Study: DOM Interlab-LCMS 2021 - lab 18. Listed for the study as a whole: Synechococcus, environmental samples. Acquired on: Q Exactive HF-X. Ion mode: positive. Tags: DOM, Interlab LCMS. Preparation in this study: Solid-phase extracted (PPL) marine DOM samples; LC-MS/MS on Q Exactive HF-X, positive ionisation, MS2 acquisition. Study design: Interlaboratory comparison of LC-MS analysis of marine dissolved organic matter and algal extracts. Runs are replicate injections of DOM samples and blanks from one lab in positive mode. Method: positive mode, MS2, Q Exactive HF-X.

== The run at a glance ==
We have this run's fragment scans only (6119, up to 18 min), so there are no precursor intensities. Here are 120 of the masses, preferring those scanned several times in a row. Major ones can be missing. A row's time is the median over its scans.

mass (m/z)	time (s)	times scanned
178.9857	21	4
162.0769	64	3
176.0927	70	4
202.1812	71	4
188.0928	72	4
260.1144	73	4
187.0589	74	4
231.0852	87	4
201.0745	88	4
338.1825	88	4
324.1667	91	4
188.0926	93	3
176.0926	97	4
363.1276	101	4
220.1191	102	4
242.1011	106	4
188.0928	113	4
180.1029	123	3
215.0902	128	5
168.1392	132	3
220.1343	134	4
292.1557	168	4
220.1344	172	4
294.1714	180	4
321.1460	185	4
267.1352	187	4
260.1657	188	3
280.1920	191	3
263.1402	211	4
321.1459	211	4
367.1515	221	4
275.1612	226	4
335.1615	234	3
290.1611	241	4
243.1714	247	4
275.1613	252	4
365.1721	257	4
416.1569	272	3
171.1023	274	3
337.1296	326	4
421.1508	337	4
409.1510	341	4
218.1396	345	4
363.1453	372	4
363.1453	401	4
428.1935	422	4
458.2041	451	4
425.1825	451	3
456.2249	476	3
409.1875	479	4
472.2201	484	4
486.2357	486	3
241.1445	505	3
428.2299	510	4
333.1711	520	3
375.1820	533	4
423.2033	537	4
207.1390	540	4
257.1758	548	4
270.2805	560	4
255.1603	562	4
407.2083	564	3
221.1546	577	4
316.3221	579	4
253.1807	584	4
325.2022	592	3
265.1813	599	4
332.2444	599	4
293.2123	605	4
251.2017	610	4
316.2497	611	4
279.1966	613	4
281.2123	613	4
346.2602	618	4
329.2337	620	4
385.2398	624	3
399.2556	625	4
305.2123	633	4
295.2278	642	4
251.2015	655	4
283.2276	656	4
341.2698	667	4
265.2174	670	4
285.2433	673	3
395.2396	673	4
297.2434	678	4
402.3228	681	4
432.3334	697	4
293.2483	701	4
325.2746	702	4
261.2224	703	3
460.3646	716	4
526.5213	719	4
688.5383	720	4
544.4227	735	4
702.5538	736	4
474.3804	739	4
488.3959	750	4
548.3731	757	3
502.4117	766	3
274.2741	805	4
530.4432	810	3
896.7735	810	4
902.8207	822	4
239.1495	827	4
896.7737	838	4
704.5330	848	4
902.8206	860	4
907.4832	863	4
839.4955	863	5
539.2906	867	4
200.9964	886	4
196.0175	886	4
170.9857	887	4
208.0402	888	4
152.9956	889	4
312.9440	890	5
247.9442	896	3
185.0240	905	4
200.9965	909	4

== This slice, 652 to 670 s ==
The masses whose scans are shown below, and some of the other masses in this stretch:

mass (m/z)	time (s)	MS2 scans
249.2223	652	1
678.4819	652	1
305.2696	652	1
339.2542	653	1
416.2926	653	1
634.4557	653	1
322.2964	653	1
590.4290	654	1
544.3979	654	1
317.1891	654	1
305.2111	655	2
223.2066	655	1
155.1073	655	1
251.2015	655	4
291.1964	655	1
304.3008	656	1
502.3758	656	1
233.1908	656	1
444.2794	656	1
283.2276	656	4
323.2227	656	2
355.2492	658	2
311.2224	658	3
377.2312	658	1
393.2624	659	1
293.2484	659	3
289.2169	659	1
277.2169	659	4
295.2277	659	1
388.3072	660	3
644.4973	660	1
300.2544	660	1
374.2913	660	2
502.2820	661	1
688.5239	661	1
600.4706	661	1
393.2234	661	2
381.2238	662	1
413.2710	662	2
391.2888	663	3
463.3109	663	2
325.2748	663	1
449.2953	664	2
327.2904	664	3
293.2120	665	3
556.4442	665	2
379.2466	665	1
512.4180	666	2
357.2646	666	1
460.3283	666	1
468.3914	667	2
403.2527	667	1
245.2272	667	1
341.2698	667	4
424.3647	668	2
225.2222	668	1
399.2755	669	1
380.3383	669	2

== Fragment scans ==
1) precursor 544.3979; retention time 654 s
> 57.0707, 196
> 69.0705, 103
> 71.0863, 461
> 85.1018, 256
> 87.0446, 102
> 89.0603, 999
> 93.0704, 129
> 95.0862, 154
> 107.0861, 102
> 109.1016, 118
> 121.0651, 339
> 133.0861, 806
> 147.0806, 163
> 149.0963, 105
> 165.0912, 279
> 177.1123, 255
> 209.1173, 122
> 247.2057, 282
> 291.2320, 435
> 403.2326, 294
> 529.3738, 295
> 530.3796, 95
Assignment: Formula candidates: C28H54N3O7+ 0.16. Small ions: 109.1016 C8H13+, 107.0861 C8H11+, 95.0862 C7H11+, 93.0704 C7H9+, 89.0603 C4H9O2+, 87.0446 C4H7O2+, 85.1018 C6H13+, 71.0863 C5H11+, 69.0705 C5H9+, 57.0707 C4H9+. Often a marker: 89.0603 (polyethylene glycol unit); isomers are possible.

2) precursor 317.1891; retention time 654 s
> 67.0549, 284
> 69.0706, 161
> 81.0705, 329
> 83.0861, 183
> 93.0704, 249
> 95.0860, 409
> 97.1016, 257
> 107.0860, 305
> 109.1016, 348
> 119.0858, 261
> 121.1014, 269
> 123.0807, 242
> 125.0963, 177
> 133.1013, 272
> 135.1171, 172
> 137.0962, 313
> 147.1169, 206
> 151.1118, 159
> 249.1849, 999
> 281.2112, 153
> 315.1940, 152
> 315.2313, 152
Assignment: Ion formula probably C15H29N2O3S+. The call may need more than this one scan. Confidence 0.67.
Peak formulas, by exact mass:
151.1118 C10H15O+ loss of C5H14N2O2S
147.1169 C11H15+
137.0962 C9H13O+ loss of C6H16N2O2S
135.1171 C10H15+ loss of C5H14N2O3S
133.1013 C10H13+
125.0963 C8H13O+ loss of C7H16N2O2S
123.0807 C8H11O+ loss of C7H18N2O2S
121.1014 C9H13+ loss of C6H16N2O3S
119.0858 C9H11+
109.1016 C8H13+
107.0860 C8H11+
97.1016 C7H13+
95.0860 C7H11+
93.0704 C7H9+
83.0861 C6H11+
81.0705 C6H9+
69.0706 C5H9+
67.0549 C5H7+
Possible structures for C15H28N2O3S [M+H]+ (probability):
0.14 CCCCCCCCCC1NC(C(=O)NCC(=O)O)CS1 (in silico)
0.86 other

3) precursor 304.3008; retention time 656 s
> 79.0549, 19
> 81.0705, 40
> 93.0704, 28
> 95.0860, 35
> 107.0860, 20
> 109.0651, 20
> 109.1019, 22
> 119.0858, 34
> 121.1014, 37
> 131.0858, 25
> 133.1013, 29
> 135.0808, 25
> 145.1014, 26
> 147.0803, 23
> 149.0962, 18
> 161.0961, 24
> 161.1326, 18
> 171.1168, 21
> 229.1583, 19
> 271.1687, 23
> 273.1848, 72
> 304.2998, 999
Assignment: Small ions: 161.1326 C12H17+, 133.1013 C10H13+, 121.1014 C9H13+, 119.0858 C9H11+, 109.1019 C8H13+, 107.0860 C8H11+, 95.0860 C7H11+, 93.0704 C7H9+, 81.0705 C6H9+, 79.0549 C6H7+.

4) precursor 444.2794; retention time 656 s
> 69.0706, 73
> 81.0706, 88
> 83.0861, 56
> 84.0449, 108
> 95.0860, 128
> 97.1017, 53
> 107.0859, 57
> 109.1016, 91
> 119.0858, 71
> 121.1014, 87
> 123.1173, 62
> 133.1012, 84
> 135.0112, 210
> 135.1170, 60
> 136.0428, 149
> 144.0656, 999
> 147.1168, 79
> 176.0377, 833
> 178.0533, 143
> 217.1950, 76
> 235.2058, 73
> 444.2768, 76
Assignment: Formula candidates: C23H42NO5S+ 0.86. Under C23H42NO5S+: fragments: 235.2058 C16H27O+, 217.1950 C16H25+, 178.0533 C6H12NO3S+, 176.0377 C6H10NO3S+, 147.1168 C11H15+, 144.0656 C6H10NO3+, 136.0428 C4H10NO2S+, 135.1170 C10H15+, 135.0112 C4H7O3S+, 133.1012 C10H13+, 123.1173 C9H15+, 121.1014 C9H13+, 119.0858 C9H11+, 109.1016 C8H13+, 107.0859 C8H11+, 97.1017 C7H13+, 95.0860 C7H11+, 84.0449 C4H6NO+, 83.0861 C6H11+, 81.0706 C6H9+, 69.0706 C5H9+.

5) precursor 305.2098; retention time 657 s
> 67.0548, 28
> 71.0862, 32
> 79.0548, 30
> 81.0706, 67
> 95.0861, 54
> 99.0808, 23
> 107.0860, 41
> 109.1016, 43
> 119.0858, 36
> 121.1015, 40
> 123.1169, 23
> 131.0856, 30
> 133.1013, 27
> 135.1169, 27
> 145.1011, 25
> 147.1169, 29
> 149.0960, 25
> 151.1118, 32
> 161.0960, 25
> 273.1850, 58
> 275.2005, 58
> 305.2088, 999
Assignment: Small ions: 147.1169 C11H15+, 145.1011 C11H13+, 135.1169 C10H15+, 133.1013 C10H13+, 131.0856 C10H11+, 123.1169 C9H15+, 121.1015 C9H13+, 119.0858 C9H11+, 109.1016 C8H13+, 107.0860 C8H11+, 99.0808 C6H11O+, 95.0861 C7H11+, 81.0706 C6H9+, 79.0548 C6H7+, 71.0862 C5H11+, 67.0548 C5H7+.

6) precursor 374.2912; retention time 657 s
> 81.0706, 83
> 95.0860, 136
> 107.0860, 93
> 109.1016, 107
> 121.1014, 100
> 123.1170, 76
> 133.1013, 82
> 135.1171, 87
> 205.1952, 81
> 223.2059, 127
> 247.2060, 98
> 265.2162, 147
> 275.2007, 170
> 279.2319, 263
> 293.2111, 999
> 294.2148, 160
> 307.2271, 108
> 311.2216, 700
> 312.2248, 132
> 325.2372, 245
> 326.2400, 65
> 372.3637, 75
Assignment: Likely formula C20H36O5 ([M+NH4]+, ion C20H40NO5+). Confidence 0.93.
Peak formulas, by exact mass:
325.2372 C19H33O4+
311.2216 C18H31O4+
307.2271 C19H31O3+
293.2111 C18H29O3+
279.2319 C18H31O2+
275.2007 C18H27O2+
265.2162 C17H29O2+
247.2060 C17H27O+
223.2059 C15H27O+ loss of C5H13NO4
205.1952 C15H25+
135.1171 C10H15+
133.1013 C10H13+
123.1170 C9H15+
121.1014 C9H13+
109.1016 C8H13+
107.0860 C8H11+
95.0860 C7H11+
81.0706 C6H9+

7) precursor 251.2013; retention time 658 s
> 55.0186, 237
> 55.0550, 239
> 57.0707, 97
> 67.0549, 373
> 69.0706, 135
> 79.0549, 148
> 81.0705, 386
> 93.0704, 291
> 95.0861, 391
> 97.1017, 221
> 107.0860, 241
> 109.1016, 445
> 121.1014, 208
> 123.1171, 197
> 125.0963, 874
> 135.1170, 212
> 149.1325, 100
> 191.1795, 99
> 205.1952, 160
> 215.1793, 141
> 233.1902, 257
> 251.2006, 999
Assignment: The ion is C16H27O2+. Confidence 1.00.
Peak formulas, by exact mass:
251.2006 C16H27O2+ (precursor)
233.1902 C16H25O+ loss of H2O
215.1793 C16H23+ loss of 2 H2O
205.1952 C15H25+ loss of CH2O2
191.1795 C14H23+ loss of C2H4O2
149.1325 C11H17+ loss of C5H10O2
135.1170 C10H15+ loss of C6H12O2
125.0963 C8H13O+ loss of C8H14O
123.1171 C9H15+ loss of C7H12O2
121.1014 C9H13+ loss of C7H14O2
109.1016 C8H13+ loss of C8H14O2
107.0860 C8H11+ loss of C8H16O2
97.1017 C7H13+ loss of C9H14O2
95.0861 C7H11+ loss of C9H16O2
93.0704 C7H9+ loss of C9H18O2
81.0705 C6H9+ loss of C10H18O2
79.0549 C6H7+ loss of C10H20O2
69.0706 C5H9+ loss of C11H18O2
67.0549 C5H7+ loss of C11H20O2
57.0707 C4H9+ loss of C12H18O2
55.0550 C4H7+ loss of C12H20O2
55.0186 C3H3O+ loss of C13H24O

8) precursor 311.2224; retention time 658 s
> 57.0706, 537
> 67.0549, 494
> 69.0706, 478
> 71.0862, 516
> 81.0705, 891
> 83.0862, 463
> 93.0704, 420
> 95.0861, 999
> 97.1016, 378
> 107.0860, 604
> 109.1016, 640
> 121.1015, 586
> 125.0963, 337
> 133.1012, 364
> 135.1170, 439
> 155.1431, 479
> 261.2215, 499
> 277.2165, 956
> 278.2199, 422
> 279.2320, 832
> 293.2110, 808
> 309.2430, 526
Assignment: The ion is C18H31O4+. Confidence 1.00.
Peak formulas, by exact mass:
293.2110 C18H29O3+ loss of H2O
155.1431 C10H19O+ loss of C8H12O3
135.1170 C10H15+ loss of C8H16O4
133.1012 C10H13+ loss of C8H18O4
125.0963 C8H13O+ loss of C10H18O3
121.1015 C9H13+ loss of C9H18O4
109.1016 C8H13+
107.0860 C8H11+
97.1016 C7H13+
95.0861 C7H11+
93.0704 C7H9+
83.0862 C6H11+
81.0705 C6H9+
71.0862 C5H11+
69.0706 C5H9+
67.0549 C5H7+
57.0706 C4H9+

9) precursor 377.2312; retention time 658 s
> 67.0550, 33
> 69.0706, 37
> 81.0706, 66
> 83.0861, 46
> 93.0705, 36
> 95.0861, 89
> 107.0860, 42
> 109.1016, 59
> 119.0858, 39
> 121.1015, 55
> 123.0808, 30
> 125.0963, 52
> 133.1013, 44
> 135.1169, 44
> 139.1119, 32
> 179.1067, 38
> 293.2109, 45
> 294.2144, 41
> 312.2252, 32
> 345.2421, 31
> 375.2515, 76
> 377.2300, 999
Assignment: Ion formula probably C20H34NaO5+. Confidence 0.81.
Peak formulas, by exact mass:
377.2300 C20H34NaO5+ (precursor)
179.1067 C11H15O2+ loss of C9H19NaO3
139.1119 C9H15O+
135.1169 C10H15+
133.1013 C10H13+
125.0963 C8H13O+
123.0808 C8H11O+
121.1015 C9H13+
119.0858 C9H11+
109.1016 C8H13+
107.0860 C8H11+
95.0861 C7H11+
93.0705 C7H9+
83.0861 C6H11+
81.0706 C6H9+
69.0706 C5H9+
67.0550 C5H7+

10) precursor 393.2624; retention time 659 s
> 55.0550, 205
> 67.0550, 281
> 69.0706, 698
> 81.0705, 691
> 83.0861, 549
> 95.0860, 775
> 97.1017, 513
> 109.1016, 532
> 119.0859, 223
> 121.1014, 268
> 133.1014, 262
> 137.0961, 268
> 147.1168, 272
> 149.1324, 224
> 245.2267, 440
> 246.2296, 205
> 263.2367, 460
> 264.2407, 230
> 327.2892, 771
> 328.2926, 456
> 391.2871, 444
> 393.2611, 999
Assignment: The ion is C21H38NaO5+. Another ion of the same compound would help confirm this. Confidence 0.92.
Peak formulas, by exact mass:
393.2611 C21H38NaO5+ (precursor)
245.2267 C18H29+
149.1324 C11H17+
147.1168 C11H15+
137.0961 C9H13O+
133.1014 C10H13+
121.1014 C9H13+
119.0859 C9H11+
109.1016 C8H13+
97.1017 C7H13+
95.0860 C7H11+
83.0861 C6H11+
81.0705 C6H9+
69.0706 C5H9+
67.0550 C5H7+
55.0550 C4H7+

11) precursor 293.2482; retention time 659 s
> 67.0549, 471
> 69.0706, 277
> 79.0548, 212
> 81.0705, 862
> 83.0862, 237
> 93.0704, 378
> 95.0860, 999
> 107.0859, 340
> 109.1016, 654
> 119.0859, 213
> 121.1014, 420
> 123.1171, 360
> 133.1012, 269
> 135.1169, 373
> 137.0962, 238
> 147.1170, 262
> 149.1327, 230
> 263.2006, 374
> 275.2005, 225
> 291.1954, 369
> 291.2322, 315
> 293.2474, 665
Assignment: The ion is C19H33O2+. Confidence 1.00. Class: Fatty Acyls.
Peak formulas, by exact mass:
293.2474 C19H33O2+ (precursor)
263.2006 C17H27O2+ loss of C2H6
149.1327 C11H17+ loss of C8H16O2
147.1170 C11H15+ loss of C8H18O2
137.0962 C9H13O+ loss of C10H20O
135.1169 C10H15+ loss of C9H18O2
133.1012 C10H13+ loss of C9H20O2
123.1171 C9H15+ loss of C10H18O2
121.1014 C9H13+ loss of C10H20O2
119.0859 C9H11+ loss of C10H22O2
109.1016 C8H13+ loss of C11H20O2
107.0859 C8H11+ loss of C11H22O2
95.0860 C7H11+ loss of C12H22O2
93.0704 C7H9+
83.0862 C6H11+
81.0705 C6H9+
79.0548 C6H7+
69.0706 C5H9+
67.0549 C5H7+

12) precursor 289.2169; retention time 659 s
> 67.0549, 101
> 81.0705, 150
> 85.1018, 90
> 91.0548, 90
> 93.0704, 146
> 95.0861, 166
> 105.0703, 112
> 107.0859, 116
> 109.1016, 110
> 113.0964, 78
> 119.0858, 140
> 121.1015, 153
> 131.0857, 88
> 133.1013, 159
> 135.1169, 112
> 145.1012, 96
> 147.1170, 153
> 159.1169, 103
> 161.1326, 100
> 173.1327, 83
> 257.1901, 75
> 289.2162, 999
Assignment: The ion is C19H29O2+. Confidence 1.00.
Peak formulas, by exact mass:
289.2162 C19H29O2+ (precursor)
257.1901 C18H25O+ loss of CH4O
173.1327 C13H17+ loss of C6H12O2
161.1326 C12H17+ loss of C7H12O2
159.1169 C12H15+ loss of C7H14O2
147.1170 C11H15+ loss of C8H14O2
145.1012 C11H13+ loss of C8H16O2
135.1169 C10H15+ loss of C9H14O2
133.1013 C10H13+ loss of C9H16O2
131.0857 C10H11+ loss of C9H18O2
121.1015 C9H13+ loss of C10H16O2
119.0858 C9H11+ loss of C10H18O2
113.0964 C7H13O+ loss of C12H16O
109.1016 C8H13+ loss of C11H16O2
107.0859 C8H11+ loss of C11H18O2
105.0703 C8H9+ loss of C11H20O2
95.0861 C7H11+ loss of C12H18O2
93.0704 C7H9+ loss of C12H20O2
91.0548 C7H7+ loss of C12H22O2
85.1018 C6H13+
81.0705 C6H9+
67.0549 C5H7+

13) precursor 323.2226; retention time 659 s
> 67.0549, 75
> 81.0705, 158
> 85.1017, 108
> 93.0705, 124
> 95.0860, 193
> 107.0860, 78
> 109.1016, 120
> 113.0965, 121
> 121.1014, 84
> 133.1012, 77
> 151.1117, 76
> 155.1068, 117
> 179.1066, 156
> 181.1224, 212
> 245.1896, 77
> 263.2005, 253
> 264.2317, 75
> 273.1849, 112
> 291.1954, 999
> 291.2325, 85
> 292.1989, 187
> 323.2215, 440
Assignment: The ion is C19H31O4+. Confidence 1.00.
Peak formulas, by exact mass:
323.2215 C19H31O4+ (precursor)
291.1954 C18H27O3+ loss of CH4O
273.1849 C18H25O2+
263.2005 C17H27O2+ loss of C2H4O2
245.1896 C17H25O+ loss of C2H6O3
181.1224 C11H17O2+ loss of C8H14O2
179.1066 C11H15O2+ loss of C8H16O2
155.1068 C9H15O2+ loss of C10H16O2
151.1117 C10H15O+ loss of C9H16O3
133.1012 C10H13+ loss of C9H18O4
121.1014 C9H13+
113.0965 C7H13O+
109.1016 C8H13+
107.0860 C8H11+
95.0860 C7H11+
93.0705 C7H9+
85.1017 C6H13+
81.0705 C6H9+
67.0549 C5H7+

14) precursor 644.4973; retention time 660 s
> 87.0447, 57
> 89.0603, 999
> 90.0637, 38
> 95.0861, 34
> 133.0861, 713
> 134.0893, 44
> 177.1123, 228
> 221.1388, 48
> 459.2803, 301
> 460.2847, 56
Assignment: Likely formula C32H66O11 ([M+NH4]+, ion C32H70NO11+). Confidence 0.89. Class: Organooxygen compounds.
Peak formulas, by exact mass:
459.2803 C20H43O11+ loss of C12H27N
221.1388 C10H21O5+
177.1123 C8H17O4+
133.0861 C6H13O3+
89.0603 C4H9O2+
87.0447 C4H7O2+
Possible structures for C32H66O11 [M+NH4]+ (probability):
0.37 CCCCCCCCCCCCOCCOCCOCCOCCOCCOCCOCCOCCOCCOCCO
0.06 CC(C)CC(C)CC(CC(C)C)OCCOCCOCCOCCOCCOCCOCCOCCOCCOCCO
0.04 CCCCCCCCCCC(C)OCCOCCOCCOCCOCCOCCOCCOCCOCCOCCO (in silico)
0.53 other

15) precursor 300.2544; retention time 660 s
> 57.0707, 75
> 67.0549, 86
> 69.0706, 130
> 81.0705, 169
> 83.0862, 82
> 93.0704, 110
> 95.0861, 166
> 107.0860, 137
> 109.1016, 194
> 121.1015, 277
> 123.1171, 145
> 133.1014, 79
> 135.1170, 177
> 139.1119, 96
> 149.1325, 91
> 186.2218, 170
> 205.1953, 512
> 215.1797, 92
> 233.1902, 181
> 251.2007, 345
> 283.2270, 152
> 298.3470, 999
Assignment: Likely formula C17H30O3 ([M+NH4]+, ion C17H34NO3+). Confidence 0.99.
Peak formulas, by exact mass:
283.2270 C17H31O3+ loss of NH3
251.2007 C16H27O2+
233.1902 C16H25O+
215.1797 C16H23+
205.1953 C15H25+
186.2218 C12H28N+ loss of C5H6O3
149.1325 C11H17+
139.1119 C9H15O+ loss of C8H19NO2
135.1170 C10H15+
133.1014 C10H13+
123.1171 C9H15+ loss of C8H19NO3
121.1015 C9H13+
109.1016 C8H13+ loss of C9H21NO3
107.0860 C8H11+
95.0861 C7H11+
93.0704 C7H9+
83.0862 C6H11+
81.0705 C6H9+
69.0706 C5H9+
67.0549 C5H7+
57.0707 C4H9+

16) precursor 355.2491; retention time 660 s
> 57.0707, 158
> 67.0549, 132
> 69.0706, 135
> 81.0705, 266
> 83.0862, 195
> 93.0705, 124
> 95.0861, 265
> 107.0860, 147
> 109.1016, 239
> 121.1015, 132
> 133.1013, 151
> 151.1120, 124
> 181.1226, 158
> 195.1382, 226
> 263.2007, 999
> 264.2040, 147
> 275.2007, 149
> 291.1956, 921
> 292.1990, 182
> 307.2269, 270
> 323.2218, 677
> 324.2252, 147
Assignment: Likely formula C20H34O5 ([M+H]+, ion C20H35O5+). Confidence 0.85.
Peak formulas, by exact mass:
323.2218 C19H31O4+ loss of CH4O
307.2269 C19H31O3+ loss of CH4O2
291.1956 C18H27O3+
275.2007 C18H27O2+
263.2007 C17H27O2+ loss of C3H8O3
195.1382 C12H19O2+ loss of C8H16O3
181.1226 C11H17O2+ loss of C9H18O3
151.1120 C10H15O+
133.1013 C10H13+
121.1015 C9H13+
109.1016 C8H13+
107.0860 C8H11+
95.0861 C7H11+
93.0705 C7H9+
83.0862 C6H11+
81.0705 C6H9+
69.0706 C5H9+
67.0549 C5H7+
57.0707 C4H9+

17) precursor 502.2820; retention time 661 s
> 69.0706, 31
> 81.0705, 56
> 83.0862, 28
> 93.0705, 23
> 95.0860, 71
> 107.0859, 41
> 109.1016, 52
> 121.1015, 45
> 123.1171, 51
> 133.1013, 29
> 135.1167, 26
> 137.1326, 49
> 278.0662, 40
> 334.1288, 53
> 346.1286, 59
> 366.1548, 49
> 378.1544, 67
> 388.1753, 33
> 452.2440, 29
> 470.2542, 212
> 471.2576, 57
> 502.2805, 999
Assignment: The ion is C28H40NO7+. Confidence 0.95.
Peak formulas, by exact mass:
502.2805 C28H40NO7+ (precursor)
470.2542 C27H36NO6+ loss of CH4O
452.2440 C27H34NO5+
388.1753 C21H26NO6+ loss of C7H14O
378.1544 C19H24NO7+ loss of C9H16
366.1548 C18H24NO7+ loss of C10H16
346.1286 C18H20NO6+ loss of C10H20O
334.1288 C17H20NO6+ loss of C11H20O
278.0662 C13H12NO6+
137.1326 C10H17+
135.1167 C10H15+
133.1013 C10H13+
123.1171 C9H15+
121.1015 C9H13+
109.1016 C8H13+
107.0859 C8H11+
95.0860 C7H11+
93.0705 C7H9+
83.0862 C6H11+
81.0705 C6H9+
69.0706 C5H9+

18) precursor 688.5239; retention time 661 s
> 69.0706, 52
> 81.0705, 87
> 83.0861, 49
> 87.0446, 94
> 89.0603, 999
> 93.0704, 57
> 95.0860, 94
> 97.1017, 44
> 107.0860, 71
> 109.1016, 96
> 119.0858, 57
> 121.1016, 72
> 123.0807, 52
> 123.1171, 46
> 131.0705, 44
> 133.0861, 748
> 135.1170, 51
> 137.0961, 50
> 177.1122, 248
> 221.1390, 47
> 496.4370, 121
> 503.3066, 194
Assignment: Likely formula C34H70O12 ([M+NH4]+, ion C34H74NO12+). Confidence 0.82. Class: Organooxygen compounds.
Peak formulas, by exact mass:
503.3066 C22H47O12+ loss of C12H27N
221.1390 C10H21O5+
177.1122 C8H17O4+
137.0961 C9H13O+
135.1170 C10H15+
133.0861 C6H13O3+
131.0705 C6H11O3+
123.1171 C9H15+
123.0807 C8H11O+
121.1016 C9H13+
119.0858 C9H11+
109.1016 C8H13+
107.0860 C8H11+
97.1017 C7H13+
95.0860 C7H11+
93.0704 C7H9+
89.0603 C4H9O2+
87.0446 C4H7O2+
83.0861 C6H11+
81.0705 C6H9+
69.0706 C5H9+
Possible structures for C34H70O12 [M+NH4]+ (probability):
0.36 CCCCCCCCCCCCOCCOCCOCCOCCOCCOCCOCCOCCOCCOCCOCCO
0.04 CCCCCCCCCCC(C)OCCOCCOCCOCCOCCOCCOCCOCCOCCOCCOCCO (in silico)
0.60 other

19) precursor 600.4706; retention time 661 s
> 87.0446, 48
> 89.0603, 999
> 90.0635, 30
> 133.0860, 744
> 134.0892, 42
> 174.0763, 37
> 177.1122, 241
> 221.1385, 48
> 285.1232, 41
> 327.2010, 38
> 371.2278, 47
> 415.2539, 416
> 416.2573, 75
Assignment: [M+NH4]+ of C30H62O10; probably Polidocanol, CCCCCCCCCCCCOCCOCCOCCOCCOCCOCCOCCOCCOCCO or a near isomer. Confidence 0.71. Class: Organooxygen compounds.
Peak formulas, by exact mass:
415.2539 C18H39O10+ loss of C12H27N
371.2278 C16H35O9+
221.1385 C10H21O5+
177.1122 C8H17O4+
133.0860 C6H13O3+
89.0603 C4H9O2+
87.0446 C4H7O2+

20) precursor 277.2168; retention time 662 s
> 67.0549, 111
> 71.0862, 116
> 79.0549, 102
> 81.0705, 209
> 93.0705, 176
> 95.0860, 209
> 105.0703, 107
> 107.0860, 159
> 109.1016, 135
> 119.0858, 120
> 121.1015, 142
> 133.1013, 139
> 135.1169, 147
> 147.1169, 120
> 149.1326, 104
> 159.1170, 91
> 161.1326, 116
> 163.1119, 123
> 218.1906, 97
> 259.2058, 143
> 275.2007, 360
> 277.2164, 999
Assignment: The ion is C18H29O2+. Confidence 1.00.
Peak formulas, by exact mass:
277.2164 C18H29O2+ (precursor)
259.2058 C18H27O+ loss of H2O
163.1119 C11H15O+ loss of C7H14O
161.1326 C12H17+ loss of C6H12O2
159.1170 C12H15+ loss of C6H14O2
149.1326 C11H17+ loss of C7H12O2
147.1169 C11H15+ loss of C7H14O2
135.1169 C10H15+ loss of C8H14O2
133.1013 C10H13+ loss of C8H16O2
121.1015 C9H13+ loss of C9H16O2
119.0858 C9H11+ loss of C9H18O2
109.1016 C8H13+ loss of C10H16O2
107.0860 C8H11+ loss of C10H18O2
105.0703 C8H9+ loss of C10H20O2
95.0860 C7H11+ loss of C11H18O2
93.0705 C7H9+ loss of C11H20O2
81.0705 C6H9+ loss of C12H20O2
79.0549 C6H7+ loss of C12H22O2
71.0862 C5H11+
67.0549 C5H7+

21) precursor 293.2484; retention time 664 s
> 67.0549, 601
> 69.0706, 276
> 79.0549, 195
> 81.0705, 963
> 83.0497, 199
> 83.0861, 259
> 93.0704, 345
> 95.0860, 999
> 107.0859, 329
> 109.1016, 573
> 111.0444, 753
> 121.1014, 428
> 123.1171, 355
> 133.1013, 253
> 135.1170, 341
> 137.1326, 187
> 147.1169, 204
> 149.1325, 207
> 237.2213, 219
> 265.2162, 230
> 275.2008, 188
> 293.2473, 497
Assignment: The ion is C19H33O2+. Confidence 1.00. Class: Fatty Acyls.
Peak formulas, by exact mass:
293.2473 C19H33O2+ (precursor)
265.2162 C17H29O2+ loss of C2H4
237.2213 C16H29O+ loss of C3H4O
149.1325 C11H17+ loss of C8H16O2
147.1169 C11H15+ loss of C8H18O2
137.1326 C10H17+ loss of C9H16O2
135.1170 C10H15+ loss of C9H18O2
133.1013 C10H13+ loss of C9H20O2
123.1171 C9H15+ loss of C10H18O2
121.1014 C9H13+ loss of C10H20O2
111.0444 C6H7O2+ loss of C13H26
109.1016 C8H13+ loss of C11H20O2
107.0859 C8H11+ loss of C11H22O2
95.0860 C7H11+ loss of C12H22O2
93.0704 C7H9+
83.0861 C6H11+
83.0497 C5H7O+
81.0705 C6H9+
79.0549 C6H7+
69.0706 C5H9+
67.0549 C5H7+

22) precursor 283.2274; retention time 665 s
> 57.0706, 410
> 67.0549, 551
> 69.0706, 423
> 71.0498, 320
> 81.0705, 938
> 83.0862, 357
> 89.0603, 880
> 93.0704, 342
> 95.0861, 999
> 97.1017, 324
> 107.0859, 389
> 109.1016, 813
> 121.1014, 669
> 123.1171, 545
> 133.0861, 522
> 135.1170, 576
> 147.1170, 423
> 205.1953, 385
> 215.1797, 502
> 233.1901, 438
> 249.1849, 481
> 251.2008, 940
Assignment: Comes out with scan 15, and the two masses fit one molecule, C17H30O3, as [M+NH4]+ there and [M+H]+ here. The ion is then C17H31O3+.
Peak formulas, by exact mass:
251.2008 C16H27O2+ loss of CH4O
249.1849 C16H25O2+
233.1901 C16H25O+
215.1797 C16H23+
205.1953 C15H25+ loss of C2H6O3
147.1170 C11H15+
135.1170 C10H15+ loss of C7H16O3
123.1171 C9H15+ loss of C8H16O3
121.1014 C9H13+ loss of C8H18O3
109.1016 C8H13+ loss of C9H18O3
107.0859 C8H11+ loss of C9H20O3
97.1017 C7H13+ loss of C10H18O3
95.0861 C7H11+ loss of C10H20O3
93.0704 C7H9+ loss of C10H22O3
83.0862 C6H11+
81.0705 C6H9+
71.0498 C4H7O+
69.0706 C5H9+
67.0549 C5H7+
57.0706 C4H9+

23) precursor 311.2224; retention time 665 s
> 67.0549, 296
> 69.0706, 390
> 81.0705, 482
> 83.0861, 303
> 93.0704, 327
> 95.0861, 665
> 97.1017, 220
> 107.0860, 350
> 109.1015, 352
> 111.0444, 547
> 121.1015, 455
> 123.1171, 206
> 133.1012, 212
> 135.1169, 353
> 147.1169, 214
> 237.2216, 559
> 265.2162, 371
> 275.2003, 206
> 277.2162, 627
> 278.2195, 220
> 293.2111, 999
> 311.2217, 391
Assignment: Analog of FA 18:3;O; mass difference +15.9949, +O. So [M+H]+ of C18H30O4. Treat the relationship as a lead only.
Peak formulas, by exact mass:
311.2217 C18H31O4+ (precursor)
293.2111 C18H29O3+ loss of H2O
275.2003 C18H27O2+ loss of 2 H2O
265.2162 C17H29O2+ loss of CH2O2
147.1169 C11H15+ loss of C7H16O4
135.1169 C10H15+ loss of C8H16O4
133.1012 C10H13+ loss of C8H18O4
123.1171 C9H15+ loss of C9H16O4
121.1015 C9H13+ loss of C9H18O4
111.0444 C6H7O2+
109.1015 C8H13+
107.0860 C8H11+
97.1017 C7H13+
95.0861 C7H11+
93.0704 C7H9+
83.0861 C6H11+
81.0705 C6H9+
69.0706 C5H9+
67.0549 C5H7+

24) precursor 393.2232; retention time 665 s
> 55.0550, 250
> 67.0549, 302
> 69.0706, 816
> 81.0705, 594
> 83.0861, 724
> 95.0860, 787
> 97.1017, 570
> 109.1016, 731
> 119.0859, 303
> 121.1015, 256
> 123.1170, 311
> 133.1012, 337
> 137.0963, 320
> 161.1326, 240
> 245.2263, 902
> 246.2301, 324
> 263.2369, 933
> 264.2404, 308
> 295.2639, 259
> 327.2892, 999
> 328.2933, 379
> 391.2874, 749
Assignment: Small ions: 161.1326 C12H17+, 133.1012 C10H13+, 123.1170 C9H15+, 121.1015 C9H13+, 119.0859 C9H11+, 109.1016 C8H13+, 97.1017 C7H13+, 95.0860 C7H11+, 83.0861 C6H11+, 81.0705 C6H9+, 69.0706 C5H9+, 67.0549 C5H7+, 55.0550 C4H7+.

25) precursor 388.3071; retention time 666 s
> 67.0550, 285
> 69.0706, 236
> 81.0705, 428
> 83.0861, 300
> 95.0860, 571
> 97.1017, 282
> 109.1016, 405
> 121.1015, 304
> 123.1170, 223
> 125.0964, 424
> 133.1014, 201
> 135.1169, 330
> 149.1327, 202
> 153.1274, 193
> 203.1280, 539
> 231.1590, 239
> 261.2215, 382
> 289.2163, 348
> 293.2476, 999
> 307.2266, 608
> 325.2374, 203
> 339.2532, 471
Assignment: Likely formula C21H38O5 ([M+NH4]+, ion C21H42NO5+). Confidence 0.96.
Peak formulas, by exact mass:
339.2532 C20H35O4+
325.2374 C19H33O4+
307.2266 C19H31O3+
293.2476 C19H33O2+
289.2163 C19H29O2+
261.2215 C18H29O+
231.1590 C12H23O4+ loss of C9H19NO
203.1280 C10H19O4+ loss of C11H23NO
153.1274 C10H17O+
149.1327 C11H17+
135.1169 C10H15+
133.1014 C10H13+
125.0964 C8H13O+
123.1170 C9H15+
121.1015 C9H13+
109.1016 C8H13+
97.1017 C7H13+
95.0860 C7H11+
83.0861 C6H11+
81.0705 C6H9+
69.0706 C5H9+
67.0550 C5H7+

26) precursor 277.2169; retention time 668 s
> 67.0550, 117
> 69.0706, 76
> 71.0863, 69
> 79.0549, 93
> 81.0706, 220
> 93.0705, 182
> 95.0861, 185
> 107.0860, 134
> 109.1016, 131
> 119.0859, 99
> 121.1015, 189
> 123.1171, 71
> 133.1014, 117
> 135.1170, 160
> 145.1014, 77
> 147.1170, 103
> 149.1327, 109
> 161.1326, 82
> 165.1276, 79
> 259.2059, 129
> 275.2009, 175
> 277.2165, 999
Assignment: The ion is C18H29O2+. Confidence 1.00.
Peak formulas, by exact mass:
277.2165 C18H29O2+ (precursor)
259.2059 C18H27O+ loss of H2O
165.1276 C11H17O+ loss of C7H12O
161.1326 C12H17+ loss of C6H12O2
149.1327 C11H17+ loss of C7H12O2
147.1170 C11H15+ loss of C7H14O2
145.1014 C11H13+ loss of C7H16O2
135.1170 C10H15+ loss of C8H14O2
133.1014 C10H13+ loss of C8H16O2
123.1171 C9H15+ loss of C9H14O2
121.1015 C9H13+ loss of C9H16O2
119.0859 C9H11+ loss of C9H18O2
109.1016 C8H13+ loss of C10H16O2
107.0860 C8H11+ loss of C10H18O2
95.0861 C7H11+ loss of C11H18O2
93.0705 C7H9+ loss of C11H20O2
81.0706 C6H9+ loss of C12H20O2
79.0549 C6H7+ loss of C12H22O2
71.0863 C5H11+
69.0706 C5H9+
67.0550 C5H7+

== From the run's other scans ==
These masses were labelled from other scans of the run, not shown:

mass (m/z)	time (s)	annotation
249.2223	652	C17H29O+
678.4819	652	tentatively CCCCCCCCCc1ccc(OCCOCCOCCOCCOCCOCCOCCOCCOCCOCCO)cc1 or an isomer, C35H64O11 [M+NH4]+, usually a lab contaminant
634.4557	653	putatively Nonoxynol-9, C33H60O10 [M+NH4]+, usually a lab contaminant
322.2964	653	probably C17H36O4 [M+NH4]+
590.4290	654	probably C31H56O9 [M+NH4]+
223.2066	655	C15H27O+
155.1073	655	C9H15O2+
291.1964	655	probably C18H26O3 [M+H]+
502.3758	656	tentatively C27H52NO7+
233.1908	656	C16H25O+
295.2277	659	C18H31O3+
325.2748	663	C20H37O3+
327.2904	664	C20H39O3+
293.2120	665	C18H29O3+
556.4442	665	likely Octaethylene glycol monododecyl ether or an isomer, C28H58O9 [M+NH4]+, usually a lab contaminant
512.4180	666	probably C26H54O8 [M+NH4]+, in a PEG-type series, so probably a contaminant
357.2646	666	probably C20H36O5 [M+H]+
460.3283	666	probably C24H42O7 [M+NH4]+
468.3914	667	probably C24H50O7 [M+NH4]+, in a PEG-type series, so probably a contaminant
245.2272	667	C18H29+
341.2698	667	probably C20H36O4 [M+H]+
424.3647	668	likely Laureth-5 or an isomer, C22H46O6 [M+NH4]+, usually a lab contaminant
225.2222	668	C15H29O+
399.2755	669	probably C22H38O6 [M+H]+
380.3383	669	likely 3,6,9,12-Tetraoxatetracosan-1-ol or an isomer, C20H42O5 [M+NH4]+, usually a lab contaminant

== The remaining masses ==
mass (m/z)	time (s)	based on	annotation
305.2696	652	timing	probably [M+H]+ of the molecule that gives 322.2964 (C17H36O4)
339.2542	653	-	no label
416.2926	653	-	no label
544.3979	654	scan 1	no label
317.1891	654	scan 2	tentatively C15H29N2O3S+
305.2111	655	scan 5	no label
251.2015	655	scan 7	C16H27O2+
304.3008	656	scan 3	no label
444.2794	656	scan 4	no label
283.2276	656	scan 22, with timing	probably [M+H]+ of the molecule that gives 300.2544 (C17H30O3)
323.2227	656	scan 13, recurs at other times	C19H31O4+ (perhaps background, or a peak's tail)
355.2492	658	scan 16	probably C20H34O5 [M+H]+
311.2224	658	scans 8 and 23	probably C18H30O4 [M+H]+
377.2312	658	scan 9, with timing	probably [M+Na]+ of the molecule that gives 355.2492 (C20H34O5)
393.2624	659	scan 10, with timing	probably [M+Na]+ of the molecule that gives 388.3072 (C21H38O5)
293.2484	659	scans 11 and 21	C19H33O2+
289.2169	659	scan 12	C19H29O2+
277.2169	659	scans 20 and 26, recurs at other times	C18H29O2+ (perhaps background, or a peak's tail)
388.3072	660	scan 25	probably C21H38O5 [M+NH4]+
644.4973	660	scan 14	probably C32H66O11 [M+NH4]+
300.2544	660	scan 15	probably C17H30O3 [M+NH4]+
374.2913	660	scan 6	probably C20H36O5 [M+NH4]+
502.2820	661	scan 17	C28H40NO7+
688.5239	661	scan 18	probably C34H70O12 [M+NH4]+
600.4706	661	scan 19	likely Polidocanol or an isomer, C30H62O10 [M+NH4]+, usually a lab contaminant
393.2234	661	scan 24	no label
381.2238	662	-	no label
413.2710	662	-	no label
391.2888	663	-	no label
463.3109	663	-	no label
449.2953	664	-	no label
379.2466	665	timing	probably [M+Na]+ of the molecule that gives 374.2913 (C20H36O5)
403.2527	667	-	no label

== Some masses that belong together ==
- At 653 s, 2 masses probably come from one molecule, C17H36O4: 322.2964 [M+NH4]+ and 305.2696 [M+H]+.
- At 658 s, 2 masses probably come from one molecule, C20H34O5: 355.2492 [M+H]+ and 377.2312 [M+Na]+.
- At 660 s, 2 masses probably come from one molecule, C21H38O5: 388.3072 [M+NH4]+ and 393.2624 [M+Na]+.
- At 660 s, 2 masses probably come from one molecule, C17H30O3: 300.2544 [M+NH4]+ and 283.2276 [M+H]+.
- At 660 s, 2 masses probably come from one molecule, C20H36O5: 374.2913 [M+NH4]+ and 379.2466 [M+Na]+.